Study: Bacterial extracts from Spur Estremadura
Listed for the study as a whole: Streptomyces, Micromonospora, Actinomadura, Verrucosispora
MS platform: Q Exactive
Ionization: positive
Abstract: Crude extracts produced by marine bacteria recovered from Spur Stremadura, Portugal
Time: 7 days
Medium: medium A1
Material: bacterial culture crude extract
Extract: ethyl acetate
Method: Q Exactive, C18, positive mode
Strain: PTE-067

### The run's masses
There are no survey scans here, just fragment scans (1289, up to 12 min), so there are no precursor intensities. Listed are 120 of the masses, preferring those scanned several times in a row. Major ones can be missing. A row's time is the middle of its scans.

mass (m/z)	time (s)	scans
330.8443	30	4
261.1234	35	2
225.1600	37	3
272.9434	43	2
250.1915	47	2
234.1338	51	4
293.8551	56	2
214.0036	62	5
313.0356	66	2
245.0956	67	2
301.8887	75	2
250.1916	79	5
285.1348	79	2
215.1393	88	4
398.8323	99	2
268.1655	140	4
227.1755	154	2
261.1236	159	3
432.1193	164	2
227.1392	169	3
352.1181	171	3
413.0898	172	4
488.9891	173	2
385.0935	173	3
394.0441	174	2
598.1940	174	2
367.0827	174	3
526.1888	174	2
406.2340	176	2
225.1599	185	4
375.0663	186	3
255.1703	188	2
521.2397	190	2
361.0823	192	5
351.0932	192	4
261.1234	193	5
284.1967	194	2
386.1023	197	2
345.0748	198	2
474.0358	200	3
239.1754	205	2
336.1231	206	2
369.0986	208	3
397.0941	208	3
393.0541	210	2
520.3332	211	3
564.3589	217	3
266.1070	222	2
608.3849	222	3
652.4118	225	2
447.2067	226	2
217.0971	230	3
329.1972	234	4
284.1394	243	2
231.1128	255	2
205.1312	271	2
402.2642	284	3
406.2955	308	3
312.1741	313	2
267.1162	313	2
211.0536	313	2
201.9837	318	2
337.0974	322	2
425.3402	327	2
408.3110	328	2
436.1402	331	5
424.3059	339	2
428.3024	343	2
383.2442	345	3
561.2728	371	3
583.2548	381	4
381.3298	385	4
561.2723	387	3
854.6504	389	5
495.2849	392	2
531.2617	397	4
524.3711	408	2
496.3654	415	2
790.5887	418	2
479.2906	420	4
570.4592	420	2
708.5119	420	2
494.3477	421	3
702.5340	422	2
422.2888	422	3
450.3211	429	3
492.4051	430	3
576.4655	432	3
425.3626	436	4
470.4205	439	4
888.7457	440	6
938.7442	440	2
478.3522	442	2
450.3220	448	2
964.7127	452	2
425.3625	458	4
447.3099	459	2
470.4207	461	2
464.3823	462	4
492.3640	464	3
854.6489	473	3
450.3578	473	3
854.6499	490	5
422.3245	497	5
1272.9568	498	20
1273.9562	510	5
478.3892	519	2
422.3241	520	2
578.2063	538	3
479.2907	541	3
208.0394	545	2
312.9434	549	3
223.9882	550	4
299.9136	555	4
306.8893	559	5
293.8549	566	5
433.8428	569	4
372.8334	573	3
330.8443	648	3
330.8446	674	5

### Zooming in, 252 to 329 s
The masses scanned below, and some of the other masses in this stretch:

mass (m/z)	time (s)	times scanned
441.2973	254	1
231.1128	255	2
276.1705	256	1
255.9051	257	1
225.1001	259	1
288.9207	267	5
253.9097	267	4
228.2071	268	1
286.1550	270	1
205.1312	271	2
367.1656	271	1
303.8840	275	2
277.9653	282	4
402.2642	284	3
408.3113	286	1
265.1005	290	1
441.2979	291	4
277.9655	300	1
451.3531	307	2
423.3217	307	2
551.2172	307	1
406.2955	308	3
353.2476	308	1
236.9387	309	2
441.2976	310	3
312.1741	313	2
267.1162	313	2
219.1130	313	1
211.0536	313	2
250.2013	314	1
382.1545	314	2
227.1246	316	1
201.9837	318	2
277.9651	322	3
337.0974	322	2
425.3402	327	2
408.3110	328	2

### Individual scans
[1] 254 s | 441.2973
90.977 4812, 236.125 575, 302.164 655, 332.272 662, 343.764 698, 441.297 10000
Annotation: Tentative composition C26H42NaO4+. This ion alone may not settle the call.

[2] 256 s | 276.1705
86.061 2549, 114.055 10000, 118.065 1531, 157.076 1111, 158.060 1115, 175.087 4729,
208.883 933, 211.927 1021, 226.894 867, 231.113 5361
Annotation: Tentative composition C15H22N3O2+. Estimated probability 0.51.
Peaks:
  231.113 C13H15N2O2+ (C2H7N lost)
  175.087 C10H11N2O+
  158.060 C10H8NO+
  157.076 C10H9N2+
  118.065 C8H8N+
  114.055 C5H8NO2+
  86.061 C4H8NO+

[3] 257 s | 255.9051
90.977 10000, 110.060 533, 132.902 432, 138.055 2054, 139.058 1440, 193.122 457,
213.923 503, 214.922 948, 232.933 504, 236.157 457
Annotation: Reads as inorganic or metal-containing ion. Estimated probability 0.65.

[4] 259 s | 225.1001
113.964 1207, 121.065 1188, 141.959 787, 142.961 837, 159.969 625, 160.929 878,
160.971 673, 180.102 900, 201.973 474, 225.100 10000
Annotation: Fragments with one fitting formula: 121.065 C8H9O+.

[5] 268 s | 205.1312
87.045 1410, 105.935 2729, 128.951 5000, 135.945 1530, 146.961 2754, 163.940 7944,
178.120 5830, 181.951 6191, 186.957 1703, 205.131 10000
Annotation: Reads as inorganic or metal-containing ion. A better scan would help confirm this. Estimated probability 0.78.

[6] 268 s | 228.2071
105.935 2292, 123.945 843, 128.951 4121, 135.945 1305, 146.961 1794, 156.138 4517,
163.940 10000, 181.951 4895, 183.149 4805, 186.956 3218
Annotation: Reads as inorganic or metal-containing ion. Estimated probability 0.80.

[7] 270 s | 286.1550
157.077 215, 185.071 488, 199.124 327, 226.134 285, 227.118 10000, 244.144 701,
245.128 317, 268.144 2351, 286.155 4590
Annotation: Ion C16H20N3O2+, likely [M+H]+ of C16H19N3O2; structure open. Estimated probability 0.88.
Peaks:
  286.155 C16H20N3O2+ precursor
  268.144 C16H18N3O+ (H2O lost)
  244.144 C14H18N3O+ (C2H2O lost)
  227.118 C14H15N2O+ (C2H5NO lost)
  185.071 C11H9N2O+

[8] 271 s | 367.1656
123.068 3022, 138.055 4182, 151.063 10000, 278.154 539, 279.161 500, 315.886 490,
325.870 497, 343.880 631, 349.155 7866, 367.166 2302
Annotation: Ion C21H23N2O4+, likely [M+H]+ of C21H22N2O4; structure open. Estimated probability 0.84.
Peaks:
  367.166 C21H23N2O4+ precursor
  349.155 C21H21N2O3+ (H2O lost)
  278.154 C19H20NO+ (C2H3NO3 lost)
  151.063 C8H9NO2+•
  138.055 C7H8NO2+
  123.068 C7H9NO+•

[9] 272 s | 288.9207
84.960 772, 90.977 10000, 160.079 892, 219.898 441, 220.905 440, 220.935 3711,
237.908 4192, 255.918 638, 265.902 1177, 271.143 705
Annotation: Reads as inorganic or metal-containing ion. Estimated probability 0.80.

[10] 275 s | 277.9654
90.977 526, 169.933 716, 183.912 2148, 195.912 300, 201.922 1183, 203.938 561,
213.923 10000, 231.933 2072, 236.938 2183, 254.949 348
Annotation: Reads as inorganic or metal-containing ion. Estimated probability 0.80.

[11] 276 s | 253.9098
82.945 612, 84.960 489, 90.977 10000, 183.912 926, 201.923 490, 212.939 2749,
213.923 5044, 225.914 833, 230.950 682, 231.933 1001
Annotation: Reads as inorganic or metal-containing ion. Estimated probability 0.80.

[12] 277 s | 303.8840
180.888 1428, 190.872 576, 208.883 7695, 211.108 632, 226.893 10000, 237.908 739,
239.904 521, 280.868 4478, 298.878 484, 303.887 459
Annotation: Reads as inorganic or metal-containing ion. Estimated probability 0.80.

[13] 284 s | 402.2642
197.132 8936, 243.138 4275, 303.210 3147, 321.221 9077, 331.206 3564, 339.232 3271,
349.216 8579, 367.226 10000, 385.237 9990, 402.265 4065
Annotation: Ion formula C24H36NO4+; adduct and structure open. Estimated probability 1.00. Class: Steroids and steroid derivatives.
Peaks:
  402.265 C24H36NO4+ precursor
  385.237 C24H33O4+ (NH3 lost)
  367.226 C24H31O3+ (H2O + NH3 lost)
  349.216 C24H29O2+ (2 H2O + NH3 lost)
  339.232 C23H31O2+ (CH5NO2 lost)
  331.206 C24H27O+
  321.221 C23H29O+
  303.210 C23H27+
  243.138 C16H19O2+
  197.132 C15H17+

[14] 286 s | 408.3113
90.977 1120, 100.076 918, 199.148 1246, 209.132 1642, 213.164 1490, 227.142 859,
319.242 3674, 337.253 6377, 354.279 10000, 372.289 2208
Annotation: Level 3: related to the [M+H]+ ion of a known compound, CC(CCC(=O)OCCN)C1CCC2C3C(O)CC4CC(O)CCC4(C)C3CC(O)C12C, with -C2H4O (-44.0262 Da). Formula C24H41NO4, [M+H]+. The formula is firmer than the structure.
Peaks:
  372.289 C24H38NO2+ (2 H2O lost)
  354.279 C24H36NO+ (3 H2O lost)
  337.253 C24H33O+
  319.242 C24H31+
  213.164 C16H21+
  209.132 C16H17+
  199.148 C15H19+
  100.076 C5H10NO+

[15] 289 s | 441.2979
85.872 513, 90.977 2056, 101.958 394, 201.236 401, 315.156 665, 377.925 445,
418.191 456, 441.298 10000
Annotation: Tentative composition C26H42NaO4+. A better scan would help confirm this.

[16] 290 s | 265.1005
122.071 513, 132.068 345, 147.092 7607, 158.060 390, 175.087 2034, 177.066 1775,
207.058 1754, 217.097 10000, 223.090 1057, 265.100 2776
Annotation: Tentative composition C13H17N2O2S+. Estimated probability 0.56.
Peaks:
  265.100 C13H17N2O2S+ precursor
  223.090 C11H15N2OS+ (C2H2O lost)
  217.097 C12H13N2O2+ (CH4S lost)
  207.058 C10H11N2OS+ (C3H6O lost)
  177.066 C9H9N2O2+ (C4H8S lost)
  175.087 C10H11N2O+ (C3H6OS lost)
  147.092 C9H11N2+

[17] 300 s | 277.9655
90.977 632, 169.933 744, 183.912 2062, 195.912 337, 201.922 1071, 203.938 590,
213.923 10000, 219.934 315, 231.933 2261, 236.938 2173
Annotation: Reads as inorganic or metal-containing ion. Estimated probability 0.80.

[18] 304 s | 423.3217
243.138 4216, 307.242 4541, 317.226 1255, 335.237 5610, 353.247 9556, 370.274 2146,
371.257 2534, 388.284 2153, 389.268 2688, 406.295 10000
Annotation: [M+NH4]+ of C24H39NO4; best candidate, uncertain: CC(CCC(N)=O)C1CCC2C3C(O)CC4CC(O)CCC4(C)C3CC(=O)C12C. Much of the strong signal is not assigned to this ion.

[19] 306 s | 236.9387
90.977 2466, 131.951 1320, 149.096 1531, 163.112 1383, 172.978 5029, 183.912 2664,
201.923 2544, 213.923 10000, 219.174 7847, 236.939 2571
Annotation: Reads as inorganic or metal-containing ion. Estimated probability 0.80.

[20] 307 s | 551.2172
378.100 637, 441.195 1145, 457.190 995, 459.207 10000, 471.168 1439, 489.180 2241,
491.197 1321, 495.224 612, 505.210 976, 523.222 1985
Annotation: Formula candidates: C25H35N4O8S+, score 0.29. Mass differences fit CO to 523.222, C2H4O2 to 491.197.

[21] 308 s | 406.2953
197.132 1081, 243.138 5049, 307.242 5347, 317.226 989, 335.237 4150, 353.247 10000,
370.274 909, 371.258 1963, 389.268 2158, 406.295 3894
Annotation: Comes out with scan 18, and together they fit one molecule, C24H39NO4, as [M+NH4]+ there and [M+H]+ here. That would make the ion C24H40NO4+.
Peaks:
  406.295 C24H40NO4+ precursor
  389.268 C24H37O4+ (NH3 lost)
  371.258 C24H35O3+ (H2O + NH3 lost)
  370.274 C24H36NO2+ (2 H2O lost)
  353.247 C24H33O2+ (2 H2O + NH3 lost)
  335.237 C24H31O+
  317.226 C24H29+
  307.242 C23H31+
  197.132 C15H17+

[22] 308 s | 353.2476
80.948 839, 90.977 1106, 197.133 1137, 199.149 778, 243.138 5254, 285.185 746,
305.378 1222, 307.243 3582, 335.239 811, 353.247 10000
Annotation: Ion formula C24H33O2+; adduct and structure open. Estimated probability 0.99.
Peaks:
  353.247 C24H33O2+ precursor
  307.243 C23H31+ (CH2O2 lost)
  285.185 C19H25O2+ (C5H8 lost)
  243.138 C16H19O2+
  199.149 C15H19+
  197.133 C15H17+

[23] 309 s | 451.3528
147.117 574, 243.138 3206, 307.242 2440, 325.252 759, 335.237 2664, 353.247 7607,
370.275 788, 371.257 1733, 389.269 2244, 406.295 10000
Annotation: Ion C26H47N2O4+, likely [M+NH4]+ of C26H43NO4; structure open. Estimated probability 0.95. Class: Steroids and steroid derivatives.
Structure candidates for C26H43NO4 [M+NH4]+, most likely first:
  CC(CCC(=O)N(C)C)C1CCC2C3C(O)CC4CC(O)CCC4(C)C3CC(=O)C12C (in silico): 0.21
  none of these: 0.79
Peaks:
  406.295 C24H40NO4+ (C2H7N lost)
  370.275 C24H36NO2+
  325.252 C23H33O+
  307.242 C23H31+
  243.138 C16H19O2+
  147.117 C11H15+

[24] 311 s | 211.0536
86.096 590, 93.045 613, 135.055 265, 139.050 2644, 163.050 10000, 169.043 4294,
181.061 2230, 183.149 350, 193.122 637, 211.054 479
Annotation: Tentative composition C9H11N2O2S+. Estimated probability 0.76.
Peaks:
  211.054 C9H11N2O2S+ precursor
  169.043 C7H9N2OS+ (C2H2O lost)
  163.050 C8H7N2O2+ (CH4S lost)
  139.050 C6H7N2O2+ (C3H4S lost)
  93.045 C5H5N2+

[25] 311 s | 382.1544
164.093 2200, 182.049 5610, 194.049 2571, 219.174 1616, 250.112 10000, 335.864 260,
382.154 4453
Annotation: [M+H]+ of C16H23N5O4S, probably CSc1nc(NCC=C(C)C)c2ncn(C3OC(CO)C(O)C3O)c2n1. Estimated probability 0.75. Class: Purine nucleosides.
Structure candidates for C16H23N5O4S [M+H]+, most likely first:
  CSc1nc(NCC=C(C)C)c2ncn(C3OC(CO)C(O)C3O)c2n1: 0.75
  none of these: 0.25
Peaks:
  382.154 C16H24N5O4S+ precursor
  250.112 C11H16N5S+ (*n1cnc2c(NCC=C(C)C)nc(SC)nc21)
  194.049 C7H8N5S+
  182.049 C6H8N5S+
  164.093 C7H10N5+

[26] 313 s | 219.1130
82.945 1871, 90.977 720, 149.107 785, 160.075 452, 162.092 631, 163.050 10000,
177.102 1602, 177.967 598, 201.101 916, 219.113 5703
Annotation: Ion C12H15N2O2+, likely [M+H]+ of C12H14N2O2; structure open. Estimated probability 0.87.
Peaks:
  219.113 C12H15N2O2+ precursor
  201.101 C12H13N2O+ (H2O lost)
  177.102 C10H13N2O+ (C2H2O lost)
  163.050 C8H7N2O2+ (C4H8 lost)
  162.092 C10H12NO+ (C2H3NO lost)
  160.075 C10H10NO+ (C2H5NO lost)
  149.107 C9H13N2+ (C3H2O2 lost)

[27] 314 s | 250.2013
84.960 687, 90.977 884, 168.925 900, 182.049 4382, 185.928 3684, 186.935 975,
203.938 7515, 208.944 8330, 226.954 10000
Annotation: Reads as inorganic or metal-containing ion. Estimated probability 0.80.

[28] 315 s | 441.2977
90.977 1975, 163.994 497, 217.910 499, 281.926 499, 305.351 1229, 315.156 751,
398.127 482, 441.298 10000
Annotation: Tentative composition C26H42NaO4+. A better scan would help confirm this.

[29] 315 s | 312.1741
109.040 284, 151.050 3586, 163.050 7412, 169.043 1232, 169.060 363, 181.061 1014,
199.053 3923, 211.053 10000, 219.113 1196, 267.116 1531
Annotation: Formula candidates: C15H26N3O2S+, score 0.81. Top candidate: [M+H]+ of C15H25N3O2S. Assuming C15H26N3O2S+: fragments: 267.116 C13H19N2O2S+, 219.113 C12H15N2O2+, 211.053 C9H11N2O2S+, 199.053 C8H11N2O2S+, 169.043 C7H9N2OS+, 163.050 C8H7N2O2+, 151.050 C7H7N2O2+. Mass differences fit C2H7N to 267.116.

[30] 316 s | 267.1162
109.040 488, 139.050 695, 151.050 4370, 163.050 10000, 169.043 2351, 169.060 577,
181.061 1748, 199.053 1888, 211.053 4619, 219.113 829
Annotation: Formula candidates: C13H19N2O2S+, score 0.86. Top candidate: [M+H]+ of C13H18N2O2S. Assuming C13H19N2O2S+: assigned ions: 219.113 C12H15N2O2+, 211.053 C9H11N2O2S+, 199.053 C8H11N2O2S+, 169.043 C7H9N2OS+, 163.050 C8H7N2O2+, 151.050 C7H7N2O2+, 139.050 C6H7N2O2+, 109.040 C5H5N2O+. Mass differences fit C4H8 to 211.053, C5H8 to 199.053.

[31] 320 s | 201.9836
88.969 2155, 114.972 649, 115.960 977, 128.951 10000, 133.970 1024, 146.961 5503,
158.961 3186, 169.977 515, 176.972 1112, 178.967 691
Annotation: Reads as inorganic or metal-containing ion. Estimated probability 0.80.

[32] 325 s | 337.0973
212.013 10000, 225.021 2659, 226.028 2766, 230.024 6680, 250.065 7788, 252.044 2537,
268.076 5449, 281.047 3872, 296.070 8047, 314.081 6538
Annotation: Reads as iron adduct ion (FeC15H23NO4+). Estimated probability 0.84.

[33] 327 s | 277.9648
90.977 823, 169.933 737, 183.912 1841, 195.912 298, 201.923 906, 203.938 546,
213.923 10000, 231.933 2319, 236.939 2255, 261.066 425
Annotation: Reads as inorganic or metal-containing ion. Estimated probability 0.80.

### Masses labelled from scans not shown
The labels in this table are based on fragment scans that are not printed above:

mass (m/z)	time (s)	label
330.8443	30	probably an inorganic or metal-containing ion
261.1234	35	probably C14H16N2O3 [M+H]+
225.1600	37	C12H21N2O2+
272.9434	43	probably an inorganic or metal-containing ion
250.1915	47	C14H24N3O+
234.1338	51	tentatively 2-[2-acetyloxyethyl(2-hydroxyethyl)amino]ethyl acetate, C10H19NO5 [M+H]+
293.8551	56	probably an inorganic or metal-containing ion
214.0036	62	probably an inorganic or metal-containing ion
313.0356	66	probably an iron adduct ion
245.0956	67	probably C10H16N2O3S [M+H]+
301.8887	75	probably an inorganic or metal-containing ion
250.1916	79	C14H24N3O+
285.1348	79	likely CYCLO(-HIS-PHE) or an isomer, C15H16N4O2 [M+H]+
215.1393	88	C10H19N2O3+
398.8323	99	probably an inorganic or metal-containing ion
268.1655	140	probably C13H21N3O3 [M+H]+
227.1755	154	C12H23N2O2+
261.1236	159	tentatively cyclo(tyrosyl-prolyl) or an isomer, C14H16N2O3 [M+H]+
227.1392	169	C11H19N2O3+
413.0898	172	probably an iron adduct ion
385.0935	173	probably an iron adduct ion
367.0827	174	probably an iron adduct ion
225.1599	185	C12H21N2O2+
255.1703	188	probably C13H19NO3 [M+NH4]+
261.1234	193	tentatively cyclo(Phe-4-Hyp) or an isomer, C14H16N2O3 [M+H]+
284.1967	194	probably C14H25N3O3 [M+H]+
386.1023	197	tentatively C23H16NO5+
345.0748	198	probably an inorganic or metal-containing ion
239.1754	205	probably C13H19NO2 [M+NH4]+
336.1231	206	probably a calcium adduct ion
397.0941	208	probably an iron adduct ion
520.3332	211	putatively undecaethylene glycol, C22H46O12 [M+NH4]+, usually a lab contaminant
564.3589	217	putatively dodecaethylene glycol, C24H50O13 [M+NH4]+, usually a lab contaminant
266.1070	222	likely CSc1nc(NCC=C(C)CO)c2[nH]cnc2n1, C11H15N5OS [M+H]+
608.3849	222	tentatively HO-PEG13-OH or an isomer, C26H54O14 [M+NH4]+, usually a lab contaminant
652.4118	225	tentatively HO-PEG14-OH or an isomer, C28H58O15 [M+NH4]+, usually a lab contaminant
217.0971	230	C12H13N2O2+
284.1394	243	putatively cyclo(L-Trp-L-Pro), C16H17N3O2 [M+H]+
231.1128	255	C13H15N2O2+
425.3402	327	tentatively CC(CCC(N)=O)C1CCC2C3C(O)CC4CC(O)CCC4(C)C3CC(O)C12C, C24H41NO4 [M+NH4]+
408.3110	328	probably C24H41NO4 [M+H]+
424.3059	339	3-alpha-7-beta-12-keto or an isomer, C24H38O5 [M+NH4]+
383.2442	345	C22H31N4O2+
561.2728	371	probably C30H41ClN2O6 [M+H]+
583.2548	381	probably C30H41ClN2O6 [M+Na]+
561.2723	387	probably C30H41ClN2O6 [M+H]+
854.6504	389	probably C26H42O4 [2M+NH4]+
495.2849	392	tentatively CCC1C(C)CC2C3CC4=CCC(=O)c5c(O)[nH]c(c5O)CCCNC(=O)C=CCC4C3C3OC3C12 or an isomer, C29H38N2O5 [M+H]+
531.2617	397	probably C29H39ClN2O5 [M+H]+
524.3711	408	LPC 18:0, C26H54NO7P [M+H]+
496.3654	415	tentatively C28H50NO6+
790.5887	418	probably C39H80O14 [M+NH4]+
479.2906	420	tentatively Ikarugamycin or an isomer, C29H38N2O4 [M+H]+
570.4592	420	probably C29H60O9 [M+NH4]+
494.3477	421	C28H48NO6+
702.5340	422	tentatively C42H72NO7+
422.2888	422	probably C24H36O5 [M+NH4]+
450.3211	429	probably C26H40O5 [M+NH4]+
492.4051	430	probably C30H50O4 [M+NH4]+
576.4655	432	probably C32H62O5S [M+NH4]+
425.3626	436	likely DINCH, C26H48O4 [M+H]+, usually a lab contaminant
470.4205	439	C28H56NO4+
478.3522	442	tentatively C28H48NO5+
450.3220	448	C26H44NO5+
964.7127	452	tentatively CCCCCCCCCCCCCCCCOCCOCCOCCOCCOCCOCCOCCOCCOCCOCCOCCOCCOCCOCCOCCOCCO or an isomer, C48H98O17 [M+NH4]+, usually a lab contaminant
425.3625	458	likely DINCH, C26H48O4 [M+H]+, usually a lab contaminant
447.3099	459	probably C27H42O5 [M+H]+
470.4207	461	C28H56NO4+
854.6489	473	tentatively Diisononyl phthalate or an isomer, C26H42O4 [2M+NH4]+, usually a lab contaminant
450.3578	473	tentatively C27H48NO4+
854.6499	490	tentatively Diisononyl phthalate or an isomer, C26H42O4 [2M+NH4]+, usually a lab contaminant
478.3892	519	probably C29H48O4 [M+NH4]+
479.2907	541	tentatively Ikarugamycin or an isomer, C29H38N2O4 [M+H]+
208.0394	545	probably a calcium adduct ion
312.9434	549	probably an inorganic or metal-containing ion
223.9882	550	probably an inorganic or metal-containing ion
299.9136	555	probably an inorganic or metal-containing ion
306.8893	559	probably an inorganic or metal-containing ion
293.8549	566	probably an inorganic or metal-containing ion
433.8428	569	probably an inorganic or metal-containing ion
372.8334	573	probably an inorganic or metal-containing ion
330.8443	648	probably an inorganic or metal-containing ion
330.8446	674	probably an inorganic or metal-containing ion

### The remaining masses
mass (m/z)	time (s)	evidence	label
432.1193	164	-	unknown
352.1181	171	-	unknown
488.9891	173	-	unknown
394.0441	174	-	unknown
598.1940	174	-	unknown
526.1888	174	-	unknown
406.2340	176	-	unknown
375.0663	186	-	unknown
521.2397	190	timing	probably [2M+H]+ of the molecule that gives 261.1234 (tentatively cyclo(Phe-4-Hyp) or an isomer)
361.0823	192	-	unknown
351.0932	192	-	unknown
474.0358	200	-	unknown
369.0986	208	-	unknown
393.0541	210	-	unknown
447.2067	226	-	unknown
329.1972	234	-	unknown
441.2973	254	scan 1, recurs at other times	tentatively C26H42NaO4+ (perhaps background, or a peak's tail)
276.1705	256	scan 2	tentatively C15H22N3O2+
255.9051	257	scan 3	probably an inorganic or metal-containing ion
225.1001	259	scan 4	unknown
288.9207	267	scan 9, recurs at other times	probably an inorganic or metal-containing ion (perhaps background, or a peak's tail)
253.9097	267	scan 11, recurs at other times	probably an inorganic or metal-containing ion (perhaps background, or a peak's tail)
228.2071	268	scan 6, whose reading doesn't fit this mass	unknown
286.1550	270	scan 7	probably C16H19N3O2 [M+H]+
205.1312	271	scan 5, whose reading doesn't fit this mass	unknown
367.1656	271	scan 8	probably C21H22N2O4 [M+H]+
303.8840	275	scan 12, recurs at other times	probably an inorganic or metal-containing ion (perhaps background, or a peak's tail)
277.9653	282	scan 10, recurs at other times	probably an inorganic or metal-containing ion (perhaps background, or a peak's tail)
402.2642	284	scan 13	C24H36NO4+
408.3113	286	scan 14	probably C24H41NO4 [M+H]+
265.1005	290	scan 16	tentatively C13H17N2O2S+
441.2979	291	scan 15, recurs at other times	tentatively C26H42NaO4+ (perhaps background, or a peak's tail)
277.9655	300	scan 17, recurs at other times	probably an inorganic or metal-containing ion (perhaps background, or a peak's tail)
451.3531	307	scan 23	probably C26H43NO4 [M+NH4]+
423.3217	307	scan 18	tentatively CC(CCC(N)=O)C1CCC2C3C(O)CC4CC(O)CCC4(C)C3CC(=O)C12C, C24H39NO4 [M+NH4]+ (the spectrum may be mixed)
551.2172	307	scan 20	unknown
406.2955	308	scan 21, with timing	probably [M+H]+ of the molecule that gives 423.3217 (C24H39NO4)
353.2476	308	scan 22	C24H33O2+
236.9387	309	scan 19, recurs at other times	probably an inorganic or metal-containing ion (perhaps background, or a peak's tail)
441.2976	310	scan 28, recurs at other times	tentatively C26H42NaO4+ (perhaps background, or a peak's tail)
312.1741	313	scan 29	unknown
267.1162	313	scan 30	unknown
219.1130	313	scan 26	probably C12H14N2O2 [M+H]+
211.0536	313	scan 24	tentatively C9H11N2O2S+
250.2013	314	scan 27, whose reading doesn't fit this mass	unknown
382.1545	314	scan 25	likely CSc1nc(NCC=C(C)C)c2ncn(C3OC(CO)C(O)C3O)c2n1, C16H23N5O4S [M+H]+
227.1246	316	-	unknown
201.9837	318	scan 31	probably an inorganic or metal-containing ion
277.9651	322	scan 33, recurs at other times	probably an inorganic or metal-containing ion (perhaps background, or a peak's tail)
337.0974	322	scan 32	probably an iron adduct ion
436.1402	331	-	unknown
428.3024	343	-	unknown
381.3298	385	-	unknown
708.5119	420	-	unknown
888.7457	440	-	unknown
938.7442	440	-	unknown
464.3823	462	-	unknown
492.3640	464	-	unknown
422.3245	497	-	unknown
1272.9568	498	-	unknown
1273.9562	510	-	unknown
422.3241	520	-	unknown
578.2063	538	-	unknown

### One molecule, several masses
- At 193 s, 2 masses probably come from one molecule, tentatively cyclo(Phe-4-Hyp) or an isomer (C14H16N2O3): 261.1234 [M+H]+ and 521.2397 [2M+H]+.
- At 307 s, 2 masses probably come from one molecule, tentatively CC(CCC(N)=O)C1CCC2C3C(O)CC4CC(O)CCC4(C)C3CC(=O)C12C (C24H39NO4): 423.3217 [M+NH4]+ and 406.2955 [M+H]+.